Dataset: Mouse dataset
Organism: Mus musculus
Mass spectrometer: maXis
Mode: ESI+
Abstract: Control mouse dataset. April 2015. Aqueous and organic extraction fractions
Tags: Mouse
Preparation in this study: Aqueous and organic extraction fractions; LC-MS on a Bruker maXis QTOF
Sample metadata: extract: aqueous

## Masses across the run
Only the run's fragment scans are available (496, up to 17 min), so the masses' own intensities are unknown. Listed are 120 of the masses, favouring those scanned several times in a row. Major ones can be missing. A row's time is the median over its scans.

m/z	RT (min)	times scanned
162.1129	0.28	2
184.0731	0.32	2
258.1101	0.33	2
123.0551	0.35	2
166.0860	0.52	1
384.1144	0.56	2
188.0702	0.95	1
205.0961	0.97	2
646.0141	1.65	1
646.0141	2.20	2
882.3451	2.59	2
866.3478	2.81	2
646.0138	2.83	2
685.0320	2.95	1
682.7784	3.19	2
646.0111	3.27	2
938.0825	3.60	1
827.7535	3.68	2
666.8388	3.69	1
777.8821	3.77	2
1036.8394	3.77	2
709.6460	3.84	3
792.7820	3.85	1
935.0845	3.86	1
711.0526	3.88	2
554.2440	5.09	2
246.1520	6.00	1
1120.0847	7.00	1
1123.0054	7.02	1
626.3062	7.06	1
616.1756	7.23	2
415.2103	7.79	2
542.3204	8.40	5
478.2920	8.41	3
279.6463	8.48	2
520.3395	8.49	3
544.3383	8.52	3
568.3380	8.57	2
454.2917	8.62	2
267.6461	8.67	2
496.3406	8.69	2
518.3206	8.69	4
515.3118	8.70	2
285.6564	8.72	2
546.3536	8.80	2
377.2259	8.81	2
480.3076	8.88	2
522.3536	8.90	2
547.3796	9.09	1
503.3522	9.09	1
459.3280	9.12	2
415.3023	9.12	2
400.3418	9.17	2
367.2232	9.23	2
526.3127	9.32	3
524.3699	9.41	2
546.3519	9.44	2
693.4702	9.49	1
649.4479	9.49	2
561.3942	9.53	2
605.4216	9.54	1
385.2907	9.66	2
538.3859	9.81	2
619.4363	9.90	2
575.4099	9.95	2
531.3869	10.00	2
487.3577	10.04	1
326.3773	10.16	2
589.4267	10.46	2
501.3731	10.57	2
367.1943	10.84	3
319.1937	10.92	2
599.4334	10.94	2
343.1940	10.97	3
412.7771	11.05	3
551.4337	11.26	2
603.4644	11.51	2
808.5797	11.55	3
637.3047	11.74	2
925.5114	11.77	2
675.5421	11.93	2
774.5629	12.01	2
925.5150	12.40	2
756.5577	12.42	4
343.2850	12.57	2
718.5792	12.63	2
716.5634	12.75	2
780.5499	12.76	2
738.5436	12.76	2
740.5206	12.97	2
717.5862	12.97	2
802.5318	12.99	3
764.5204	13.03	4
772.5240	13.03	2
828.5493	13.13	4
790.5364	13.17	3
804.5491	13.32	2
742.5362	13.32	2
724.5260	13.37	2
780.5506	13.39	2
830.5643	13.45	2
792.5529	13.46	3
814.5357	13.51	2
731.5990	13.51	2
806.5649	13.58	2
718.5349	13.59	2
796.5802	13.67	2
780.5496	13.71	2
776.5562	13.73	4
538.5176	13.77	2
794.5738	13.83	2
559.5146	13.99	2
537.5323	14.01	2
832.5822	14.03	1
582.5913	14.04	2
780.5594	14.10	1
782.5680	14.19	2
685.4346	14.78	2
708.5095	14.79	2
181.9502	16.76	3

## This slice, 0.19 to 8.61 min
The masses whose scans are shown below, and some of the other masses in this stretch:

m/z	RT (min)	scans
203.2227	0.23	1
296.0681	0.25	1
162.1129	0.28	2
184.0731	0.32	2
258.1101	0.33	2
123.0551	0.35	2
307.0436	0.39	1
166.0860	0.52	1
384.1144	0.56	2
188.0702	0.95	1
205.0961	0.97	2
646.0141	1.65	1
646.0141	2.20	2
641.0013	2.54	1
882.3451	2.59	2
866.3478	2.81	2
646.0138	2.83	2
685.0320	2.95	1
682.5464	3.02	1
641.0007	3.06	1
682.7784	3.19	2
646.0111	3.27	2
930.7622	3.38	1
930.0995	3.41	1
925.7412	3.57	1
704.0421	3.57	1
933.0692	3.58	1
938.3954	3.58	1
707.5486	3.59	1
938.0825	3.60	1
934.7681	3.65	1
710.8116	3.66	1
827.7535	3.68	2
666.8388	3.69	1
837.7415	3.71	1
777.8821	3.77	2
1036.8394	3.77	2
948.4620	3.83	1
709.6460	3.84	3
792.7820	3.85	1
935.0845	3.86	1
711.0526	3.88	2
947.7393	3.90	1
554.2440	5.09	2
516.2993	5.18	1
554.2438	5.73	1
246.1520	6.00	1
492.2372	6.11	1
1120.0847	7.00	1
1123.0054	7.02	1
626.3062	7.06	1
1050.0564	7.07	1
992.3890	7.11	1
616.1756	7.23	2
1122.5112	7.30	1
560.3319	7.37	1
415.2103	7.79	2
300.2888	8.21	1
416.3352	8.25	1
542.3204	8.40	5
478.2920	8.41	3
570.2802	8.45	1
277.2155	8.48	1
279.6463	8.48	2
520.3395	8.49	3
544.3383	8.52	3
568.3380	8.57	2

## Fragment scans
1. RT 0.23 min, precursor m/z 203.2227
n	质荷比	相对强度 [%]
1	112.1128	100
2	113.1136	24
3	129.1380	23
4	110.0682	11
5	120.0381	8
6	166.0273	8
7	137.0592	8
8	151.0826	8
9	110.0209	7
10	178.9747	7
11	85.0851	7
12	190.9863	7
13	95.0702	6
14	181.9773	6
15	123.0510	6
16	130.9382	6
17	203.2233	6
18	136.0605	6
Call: Ion formula probably C10H27N4+. Some main peaks are unassigned, so the spectrum may be mixed.

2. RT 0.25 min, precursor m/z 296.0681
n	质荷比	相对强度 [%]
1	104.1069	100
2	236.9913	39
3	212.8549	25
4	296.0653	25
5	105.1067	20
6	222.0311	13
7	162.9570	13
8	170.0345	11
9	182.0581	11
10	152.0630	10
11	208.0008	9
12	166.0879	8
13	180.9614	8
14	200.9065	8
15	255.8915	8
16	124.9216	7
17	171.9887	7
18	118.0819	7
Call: No formula scored well. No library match.

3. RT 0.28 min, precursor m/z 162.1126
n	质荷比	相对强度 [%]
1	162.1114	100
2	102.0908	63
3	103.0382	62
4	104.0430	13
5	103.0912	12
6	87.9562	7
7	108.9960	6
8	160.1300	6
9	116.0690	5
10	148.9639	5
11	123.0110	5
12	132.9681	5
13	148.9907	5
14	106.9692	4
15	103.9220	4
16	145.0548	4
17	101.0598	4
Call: The ion is C7H16NO3+. A better scan would help confirm this. Confidence 0.91.
Assigned peaks: 101.0598 C5H9O2+ (C2H7NO lost) | 102.0908 C5H12NO+ (C2H4O2 lost) | 103.0382 C4H7O3+ (C3H9N lost) | 116.0690 C5H10NO2+ (C2H6O lost) | 162.1114 C7H16NO3+ (precursor)

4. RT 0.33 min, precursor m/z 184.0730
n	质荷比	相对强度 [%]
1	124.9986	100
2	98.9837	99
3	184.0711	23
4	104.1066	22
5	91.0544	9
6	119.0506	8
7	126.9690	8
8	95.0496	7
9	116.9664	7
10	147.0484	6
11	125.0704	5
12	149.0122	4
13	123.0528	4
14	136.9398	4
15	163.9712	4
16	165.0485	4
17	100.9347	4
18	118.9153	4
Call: [M]+ of C5H15NO4P, probably Phosphocholine, C[N+](C)(C)CCOP(=O)([O-])O. Confidence 0.88.
Chance of each structure for C5H14NO4P [M]+: 0.88 Phosphocholine, C[N+](C)(C)CCOP(=O)([O-])O | 0.12 none of these
Assigned peaks: 98.9837 H4O4P+ (C5H11N lost) | 104.1066 C5H14NO+ choline | 124.9986 C2H6O4P+ (C3H9N lost)

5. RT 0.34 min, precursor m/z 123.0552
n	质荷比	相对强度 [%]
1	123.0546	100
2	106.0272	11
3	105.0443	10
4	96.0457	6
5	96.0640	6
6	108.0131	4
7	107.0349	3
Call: Likely formula C6H6N2O ([M+H]+, ion C6H7N2O+). A better scan would help confirm this. Confidence 0.88.
Chance of each structure for C6H6N2O [M+H]+: 0.27 Nicotinamide, NC(=O)c1cccnc1 | 0.09 2-aminopyran-2-carbonitrile, N#CC1(N)C=CC=CO1 | 0.07 Picolinamide, NC(=O)c1ccccn1 | 0.57 none of these
Assigned peaks: 105.0443 C6H5N2+ (H2O lost) | 106.0272 C6H4NO+ (NH3 lost) | 123.0546 C6H7N2O+ (precursor)

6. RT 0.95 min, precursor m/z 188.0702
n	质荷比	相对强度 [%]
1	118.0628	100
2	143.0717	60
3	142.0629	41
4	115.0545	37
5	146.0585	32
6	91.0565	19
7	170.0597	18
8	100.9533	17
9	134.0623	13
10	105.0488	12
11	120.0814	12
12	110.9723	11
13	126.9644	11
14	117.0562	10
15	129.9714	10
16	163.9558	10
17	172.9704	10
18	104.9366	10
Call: The ion is C11H10NO2+. Some main peaks are unassigned, so the spectrum may be mixed.

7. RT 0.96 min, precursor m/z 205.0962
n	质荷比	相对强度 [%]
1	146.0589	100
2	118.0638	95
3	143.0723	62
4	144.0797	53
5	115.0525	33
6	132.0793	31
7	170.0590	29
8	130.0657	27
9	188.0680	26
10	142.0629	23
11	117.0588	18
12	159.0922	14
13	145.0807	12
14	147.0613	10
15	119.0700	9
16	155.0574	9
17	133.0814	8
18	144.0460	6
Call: Neutral formula C11H12N2O2 ([M+H]+); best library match Tryptophan, SMILES NC(Cc1c[nH]c2ccccc12)C(=O)O.
Assigned peaks: 118.0638 C8H8N+ (piece *c1c[nH]c2ccccc12) | 130.0657 C9H8N+ indolylmethyl (quinolinium) | 132.0793 C9H10N+ (piece *Cc1c[nH]c2ccccc12) | 143.0723 C10H9N+• | 144.0797 C10H10N+ (CH3NO2 lost) | 146.0589 C9H8NO+ (C2H5NO lost) | 159.0922 C10H11N2+ tryptophan immonium | 170.0590 C11H8NO+ (H2O + NH3 lost)

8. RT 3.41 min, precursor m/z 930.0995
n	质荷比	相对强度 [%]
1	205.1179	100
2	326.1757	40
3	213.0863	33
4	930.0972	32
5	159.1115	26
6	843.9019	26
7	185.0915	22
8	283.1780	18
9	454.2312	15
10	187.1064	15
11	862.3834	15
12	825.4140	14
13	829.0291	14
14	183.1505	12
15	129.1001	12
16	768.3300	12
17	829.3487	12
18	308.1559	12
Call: No formula scored well. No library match.

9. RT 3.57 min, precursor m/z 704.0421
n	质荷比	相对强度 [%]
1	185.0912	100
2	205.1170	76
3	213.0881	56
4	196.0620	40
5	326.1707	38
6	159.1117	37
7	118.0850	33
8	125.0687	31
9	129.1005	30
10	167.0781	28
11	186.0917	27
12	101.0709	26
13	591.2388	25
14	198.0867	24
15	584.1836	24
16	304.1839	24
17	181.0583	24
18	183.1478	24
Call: Low-mass fragments fit 118.0850 C5H12NO2+, 101.0709 C4H9N2O+. No formula scored well. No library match.

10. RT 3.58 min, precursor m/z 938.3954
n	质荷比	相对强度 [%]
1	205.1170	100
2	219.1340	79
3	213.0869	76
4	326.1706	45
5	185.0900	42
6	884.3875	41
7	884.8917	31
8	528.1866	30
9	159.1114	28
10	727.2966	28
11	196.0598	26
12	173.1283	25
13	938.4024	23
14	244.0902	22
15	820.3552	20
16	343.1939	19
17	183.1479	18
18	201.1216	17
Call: No formula scored well. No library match.

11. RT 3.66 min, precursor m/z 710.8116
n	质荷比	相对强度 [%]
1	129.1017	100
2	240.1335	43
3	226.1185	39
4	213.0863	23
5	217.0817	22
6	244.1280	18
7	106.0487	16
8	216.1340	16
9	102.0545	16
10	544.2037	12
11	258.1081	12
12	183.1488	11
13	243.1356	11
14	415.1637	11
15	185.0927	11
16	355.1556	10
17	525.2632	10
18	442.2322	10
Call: Low-mass fragments fit 106.0487 C3H8NO3+, 102.0545 C4H8NO2+. No formula scored well. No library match.

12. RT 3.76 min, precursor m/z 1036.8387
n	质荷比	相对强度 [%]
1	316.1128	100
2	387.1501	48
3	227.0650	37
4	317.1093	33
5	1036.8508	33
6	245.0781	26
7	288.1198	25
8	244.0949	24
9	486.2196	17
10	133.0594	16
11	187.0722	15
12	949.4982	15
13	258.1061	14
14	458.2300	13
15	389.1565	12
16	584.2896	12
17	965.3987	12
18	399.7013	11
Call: No formula scored well. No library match.

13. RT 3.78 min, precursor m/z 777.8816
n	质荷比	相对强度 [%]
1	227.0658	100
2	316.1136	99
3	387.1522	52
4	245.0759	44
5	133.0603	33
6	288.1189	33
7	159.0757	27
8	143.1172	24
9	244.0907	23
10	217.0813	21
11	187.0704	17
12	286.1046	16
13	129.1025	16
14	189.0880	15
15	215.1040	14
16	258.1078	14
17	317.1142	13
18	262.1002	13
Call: Low-mass fragments fit 129.1025 C6H13N2O+. No formula scored well. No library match.

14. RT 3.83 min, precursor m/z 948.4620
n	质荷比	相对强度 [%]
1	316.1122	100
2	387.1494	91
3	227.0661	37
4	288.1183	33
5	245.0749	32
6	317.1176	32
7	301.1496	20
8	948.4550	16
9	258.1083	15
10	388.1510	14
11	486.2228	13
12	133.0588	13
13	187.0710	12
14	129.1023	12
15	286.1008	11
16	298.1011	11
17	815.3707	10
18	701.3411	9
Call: No formula scored well. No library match.

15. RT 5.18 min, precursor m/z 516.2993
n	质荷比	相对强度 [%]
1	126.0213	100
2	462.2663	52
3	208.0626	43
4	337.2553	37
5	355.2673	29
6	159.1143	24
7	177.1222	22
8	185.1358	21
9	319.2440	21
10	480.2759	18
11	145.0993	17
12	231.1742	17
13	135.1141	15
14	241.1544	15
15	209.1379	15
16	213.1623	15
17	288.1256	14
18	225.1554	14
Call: [M+H]+ of C26H45NO7S; probably taurohyocholic acid, CC(CCC(=O)NCCS(=O)(=O)O)C1CCC2C3C(O)C(O)C4CC(O)CCC4(C)C3CCC12C or a near isomer. Confidence 0.78. Likely class: Steroids and steroid derivatives.
Chance of each structure for C26H45NO7S [M+H]+: 0.40 taurohyocholic acid, CC(CCC(=O)NCCS(=O)(=O)O)C1CCC2C3C(O)C(O)C4CC(O)CCC4(C)C3CCC12C | 0.09 CC(CCC(=O)NCCS(=O)(=O)O)C1CCC2C3(O)CCC4CC(O)CCC4(C)C3CC(O)C12C | 0.03 CC(CCC(=O)NCCS(=O)(=O)O)C1CCC2C3C(O)CC4(O)CC(O)CCC4(C)C3CCC12C | 0.48 none of these
Assigned peaks: 126.0213 C2H8NO3S+ | 185.1358 C11H21S+ | 208.0626 C7H14NO4S+ | 209.1379 C9H21O5+ | 213.1623 C16H21+ | 231.1742 C16H23O+ | 288.1256 C13H22NO4S+ | 319.2440 C21H35S+ | 355.2673 C21H39O2S+ | 462.2663 C26H40NO4S+ (3 H2O lost) | 480.2759 C26H42NO5S+ (2 H2O lost)

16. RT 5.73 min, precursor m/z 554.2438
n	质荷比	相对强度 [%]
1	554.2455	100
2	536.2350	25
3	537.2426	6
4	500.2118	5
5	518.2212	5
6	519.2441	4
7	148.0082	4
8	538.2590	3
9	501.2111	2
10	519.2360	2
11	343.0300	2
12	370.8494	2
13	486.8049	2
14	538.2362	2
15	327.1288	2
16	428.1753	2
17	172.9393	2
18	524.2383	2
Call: Precursor loses H2O to 536.2350, 2 H2O to 518.2212, 3 H2O to 500.2118. Formula candidates: C27H37N3NaO8+, score 0.09. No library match.

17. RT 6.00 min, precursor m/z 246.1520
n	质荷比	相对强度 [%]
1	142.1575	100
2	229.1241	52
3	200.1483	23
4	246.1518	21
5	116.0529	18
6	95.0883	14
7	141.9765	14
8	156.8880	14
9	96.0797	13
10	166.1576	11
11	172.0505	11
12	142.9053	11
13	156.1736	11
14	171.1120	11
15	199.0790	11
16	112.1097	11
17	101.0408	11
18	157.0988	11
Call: Likely formula C12H23NO2S ([M+H]+, ion C12H24NO2S+). Confidence 0.72.
Assigned peaks: 96.0797 C6H10N+ | 101.0408 C5H9S+ | 116.0529 C5H10NS+ | 142.1575 C9H20N+ | 156.1736 C10H22N+ (C2H2O2S lost) | 166.1576 C11H20N+ (CH4O2S lost) | 229.1241 C12H21O2S+ (NH3 lost) | 246.1518 C12H24NO2S+ (precursor)

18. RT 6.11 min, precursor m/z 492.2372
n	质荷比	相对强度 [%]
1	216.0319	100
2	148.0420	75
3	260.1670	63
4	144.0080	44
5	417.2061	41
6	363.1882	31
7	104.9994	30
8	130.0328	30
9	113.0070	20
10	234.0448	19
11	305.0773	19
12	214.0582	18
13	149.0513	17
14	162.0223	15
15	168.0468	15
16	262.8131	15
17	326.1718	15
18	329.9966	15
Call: Likely formula C21H37N3O8S ([M+H]+, ion C21H38N3O8S+). Confidence 0.89. Likely class: Carboxylic acids and derivatives. A better scan would help confirm this.
Chance of each structure for C21H37N3O8S [M+H]+: 0.09 CCCCCCCCOC(=O)CCSCC(NC(=O)CCC(N)C(=O)O)C(=O)NCC(=O)O (in silico) | 0.05 CCCCC(CC)COC(=O)CCSCC(NC(=O)CCC(N)C(=O)O)C(=O)NCC(=O)O (in silico) | 0.86 none of these
Assigned peaks: 104.9994 C3H5O2S+ | 130.0328 C5H8NOS+ | 148.0420 C5H10NO2S+ | 162.0223 C5H8NO3S+ | 168.0468 C8H10NOS+ | 214.0582 C8H10N2O5+• | 216.0319 C8H10NO4S+ | 260.1670 C13H26NO2S+ | 305.0773 C11H17N2O6S+ | 363.1882 C19H27N2O5+ | 417.2061 C19H33N2O6S+ (C2H5NO2 lost)

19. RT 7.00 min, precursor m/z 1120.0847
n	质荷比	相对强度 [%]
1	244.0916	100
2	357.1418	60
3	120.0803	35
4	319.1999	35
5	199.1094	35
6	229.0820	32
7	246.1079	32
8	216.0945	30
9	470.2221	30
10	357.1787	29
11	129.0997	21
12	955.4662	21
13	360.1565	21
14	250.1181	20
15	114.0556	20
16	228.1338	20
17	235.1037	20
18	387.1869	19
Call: Low-mass fragments fit 120.0803 C8H10N+, 114.0556 C5H8NO2+. No formula scored well. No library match.

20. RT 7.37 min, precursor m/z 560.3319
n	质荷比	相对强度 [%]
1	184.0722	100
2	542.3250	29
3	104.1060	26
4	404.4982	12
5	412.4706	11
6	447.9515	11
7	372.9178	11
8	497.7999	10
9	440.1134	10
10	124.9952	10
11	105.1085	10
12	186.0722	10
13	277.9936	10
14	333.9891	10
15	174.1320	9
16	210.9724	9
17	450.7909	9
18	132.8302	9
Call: Likely the lipid PC 20:3 (C28H50NO8P, [M+H]+). Confidence 0.76.
Assigned peaks: 104.1060 C5H14NO+ | 542.3250 C28H49NO7P+ (H2O lost)

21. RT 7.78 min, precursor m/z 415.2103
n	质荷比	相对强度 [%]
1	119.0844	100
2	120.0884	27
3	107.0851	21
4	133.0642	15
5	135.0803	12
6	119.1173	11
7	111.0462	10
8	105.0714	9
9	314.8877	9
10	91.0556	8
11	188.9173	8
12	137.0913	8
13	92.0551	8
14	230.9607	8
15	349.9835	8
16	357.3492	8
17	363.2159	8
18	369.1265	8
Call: Likely formula C24H30O6 ([M+H]+, ion C24H31O6+). Confidence 0.76.
Chance of each structure for C24H30O6 [M+H]+: 0.10 Dimethyldibenzylidene sorbitol, Cc1ccc(C2OC3COC(c4ccc(C)c(C)c4)OC3C(C(O)CO)O2)cc1C | 0.90 none of these
Assigned peaks: 107.0851 C8H11+ | 119.0844 C9H11+ | 133.0642 C9H9O+ | 135.0803 C9H11O+

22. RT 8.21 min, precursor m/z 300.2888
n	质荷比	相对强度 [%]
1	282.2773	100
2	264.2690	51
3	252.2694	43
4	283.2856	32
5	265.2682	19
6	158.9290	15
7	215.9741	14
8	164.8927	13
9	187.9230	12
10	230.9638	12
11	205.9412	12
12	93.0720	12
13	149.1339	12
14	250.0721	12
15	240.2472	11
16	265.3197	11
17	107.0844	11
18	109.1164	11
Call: The ion is C18H38NO2+.

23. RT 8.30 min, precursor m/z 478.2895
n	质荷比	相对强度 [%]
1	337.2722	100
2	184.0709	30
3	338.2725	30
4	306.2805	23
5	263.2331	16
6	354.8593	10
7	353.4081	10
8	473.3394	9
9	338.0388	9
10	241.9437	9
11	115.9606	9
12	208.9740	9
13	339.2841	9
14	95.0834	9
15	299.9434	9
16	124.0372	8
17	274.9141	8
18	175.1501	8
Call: Ion formula probably C23H45NO7P+. Confidence 0.87. Likely class: Glycerophospholipids.
Assigned peaks: 306.2805 C20H36NO+ | 337.2722 C21H37O3+

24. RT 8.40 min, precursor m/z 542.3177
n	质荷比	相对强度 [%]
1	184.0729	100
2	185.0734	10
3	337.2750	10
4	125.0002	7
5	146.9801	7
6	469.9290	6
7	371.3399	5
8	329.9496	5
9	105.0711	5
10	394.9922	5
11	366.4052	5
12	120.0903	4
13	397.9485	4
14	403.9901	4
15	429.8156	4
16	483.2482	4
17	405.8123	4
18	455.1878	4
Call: Ion formula probably C26H50NNaO7P+. Confidence 0.89. Likely class: Glycerophospholipids. A better scan would help confirm this.
Assigned peaks: 146.9801 C2H5NaO4P+ | 483.2482 C23H41NaO7P+ (C3H9N lost)

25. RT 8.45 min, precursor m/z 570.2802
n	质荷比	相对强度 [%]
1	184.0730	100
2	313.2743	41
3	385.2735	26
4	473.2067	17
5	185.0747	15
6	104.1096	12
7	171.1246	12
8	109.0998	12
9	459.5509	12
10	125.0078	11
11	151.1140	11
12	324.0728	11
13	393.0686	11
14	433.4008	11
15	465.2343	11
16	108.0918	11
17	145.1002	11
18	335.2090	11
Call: Ion formula probably C28H45NO9P+. The call may need more than this one scan.

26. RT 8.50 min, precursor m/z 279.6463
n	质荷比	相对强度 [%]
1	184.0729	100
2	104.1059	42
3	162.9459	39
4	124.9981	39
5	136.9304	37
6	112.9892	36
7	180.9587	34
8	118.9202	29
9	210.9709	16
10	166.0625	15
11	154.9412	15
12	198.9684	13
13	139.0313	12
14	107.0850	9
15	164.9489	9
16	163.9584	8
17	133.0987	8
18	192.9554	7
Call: No formula scored well. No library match.

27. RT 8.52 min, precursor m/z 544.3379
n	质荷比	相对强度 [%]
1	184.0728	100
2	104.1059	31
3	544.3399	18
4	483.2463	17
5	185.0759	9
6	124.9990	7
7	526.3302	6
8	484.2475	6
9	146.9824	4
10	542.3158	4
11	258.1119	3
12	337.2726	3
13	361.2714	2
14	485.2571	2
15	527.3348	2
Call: Likely the lipid LPC 20:4 (C28H50NO7P, [M+H]+). Confidence 0.87.
Assigned peaks: 104.1059 C5H14NO+ | 124.9990 C2H6O4P+ | 146.9824 C4H4O4P+ | 526.3302 C28H49NO6P+ (H2O lost) | 544.3399 C28H51NO7P+ (precursor)

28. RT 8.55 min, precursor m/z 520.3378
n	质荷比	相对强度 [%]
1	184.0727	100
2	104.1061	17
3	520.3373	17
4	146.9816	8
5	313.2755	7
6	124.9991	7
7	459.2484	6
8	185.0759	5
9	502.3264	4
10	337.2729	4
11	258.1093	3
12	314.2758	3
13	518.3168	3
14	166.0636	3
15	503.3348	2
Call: A weak lead: LPC 18:2, C26H50NO7P, [M+H]+. Confidence 0.54.
Assigned peaks: 104.1061 C5H14NO+ | 124.9991 C2H6O4P+ | 502.3264 C26H49NO6P+ (H2O lost) | 520.3373 C26H51NO7P+ (precursor)

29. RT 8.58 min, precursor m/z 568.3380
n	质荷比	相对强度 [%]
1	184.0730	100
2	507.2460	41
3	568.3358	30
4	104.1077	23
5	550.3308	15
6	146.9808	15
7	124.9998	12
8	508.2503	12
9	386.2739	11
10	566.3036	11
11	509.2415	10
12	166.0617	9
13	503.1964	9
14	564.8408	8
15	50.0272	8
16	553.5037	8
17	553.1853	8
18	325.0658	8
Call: Likely the lipid LPC 22:6 (C30H50NO7P, [M+H]+). Confidence 0.76.
Assigned peaks: 104.1077 C5H14NO+ | 124.9998 C2H6O4P+ | 166.0617 C5H13NO3P+ | 550.3308 C30H49NO6P+ (H2O lost) | 568.3358 C30H51NO7P+ (precursor)

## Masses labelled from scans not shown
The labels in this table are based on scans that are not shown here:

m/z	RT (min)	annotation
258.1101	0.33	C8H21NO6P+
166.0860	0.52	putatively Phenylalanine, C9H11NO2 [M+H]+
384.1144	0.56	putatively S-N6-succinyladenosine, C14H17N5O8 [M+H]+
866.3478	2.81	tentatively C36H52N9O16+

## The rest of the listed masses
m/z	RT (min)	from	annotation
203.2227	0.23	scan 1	tentatively C10H27N4+ (the spectrum may be mixed)
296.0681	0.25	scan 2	unassigned
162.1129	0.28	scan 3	probably C7H16NO3+
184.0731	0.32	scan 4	likely Phosphocholine, C5H15NO4P [M]+
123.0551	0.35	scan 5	probably C6H6N2O [M+H]+
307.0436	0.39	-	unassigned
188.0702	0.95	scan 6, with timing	probably [M+H-NH3]+ of the molecule that gives 205.0961 (putatively Tryptophan)
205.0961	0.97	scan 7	putatively Tryptophan, C11H12N2O2 [M+H]+
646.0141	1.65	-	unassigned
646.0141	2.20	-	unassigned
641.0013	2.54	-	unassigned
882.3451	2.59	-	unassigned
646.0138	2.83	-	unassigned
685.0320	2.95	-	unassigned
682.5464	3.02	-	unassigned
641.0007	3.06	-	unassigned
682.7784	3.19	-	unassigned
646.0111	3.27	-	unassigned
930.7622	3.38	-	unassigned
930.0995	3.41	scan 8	unassigned
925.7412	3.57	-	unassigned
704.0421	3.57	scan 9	unassigned
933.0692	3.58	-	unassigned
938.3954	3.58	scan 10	unassigned
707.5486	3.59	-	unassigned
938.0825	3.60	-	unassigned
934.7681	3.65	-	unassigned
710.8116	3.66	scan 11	unassigned
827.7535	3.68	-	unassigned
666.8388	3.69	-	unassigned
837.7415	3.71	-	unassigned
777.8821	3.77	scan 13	unassigned
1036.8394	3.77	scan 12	unassigned
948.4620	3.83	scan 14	unassigned
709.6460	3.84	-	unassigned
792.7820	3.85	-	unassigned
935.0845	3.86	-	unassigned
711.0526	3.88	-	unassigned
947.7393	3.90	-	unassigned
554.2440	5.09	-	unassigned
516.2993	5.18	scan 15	likely taurohyocholic acid or an isomer, C26H45NO7S [M+H]+
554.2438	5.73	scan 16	unassigned
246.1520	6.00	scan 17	probably C12H23NO2S [M+H]+
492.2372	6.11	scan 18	probably C21H37N3O8S [M+H]+
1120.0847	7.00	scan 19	unassigned
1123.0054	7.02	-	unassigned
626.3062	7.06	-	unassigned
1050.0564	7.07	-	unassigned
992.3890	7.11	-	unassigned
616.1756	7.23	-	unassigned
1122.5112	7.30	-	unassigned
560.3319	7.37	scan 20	likely PC 20:3, C28H50NO8P [M+H]+
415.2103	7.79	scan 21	probably C24H30O6 [M+H]+
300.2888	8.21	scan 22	probably C18H38NO2+
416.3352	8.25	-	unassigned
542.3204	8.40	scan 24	tentatively C26H50NNaO7P+
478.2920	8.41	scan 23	tentatively C23H45NO7P+
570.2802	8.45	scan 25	tentatively C28H45NO9P+
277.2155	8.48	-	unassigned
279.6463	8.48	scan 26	unassigned
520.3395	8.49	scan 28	tentatively LPC 18:2, C26H50NO7P [M+H]+
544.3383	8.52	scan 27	likely LPC 20:4, C28H50NO7P [M+H]+
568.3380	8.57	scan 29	likely LPC 22:6, C30H50NO7P [M+H]+

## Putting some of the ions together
- At 0.97 min, 2 masses probably come from one molecule, putatively Tryptophan (C11H12N2O2): 205.0961 [M+H]+ and 188.0702 [M+H-NH3]+.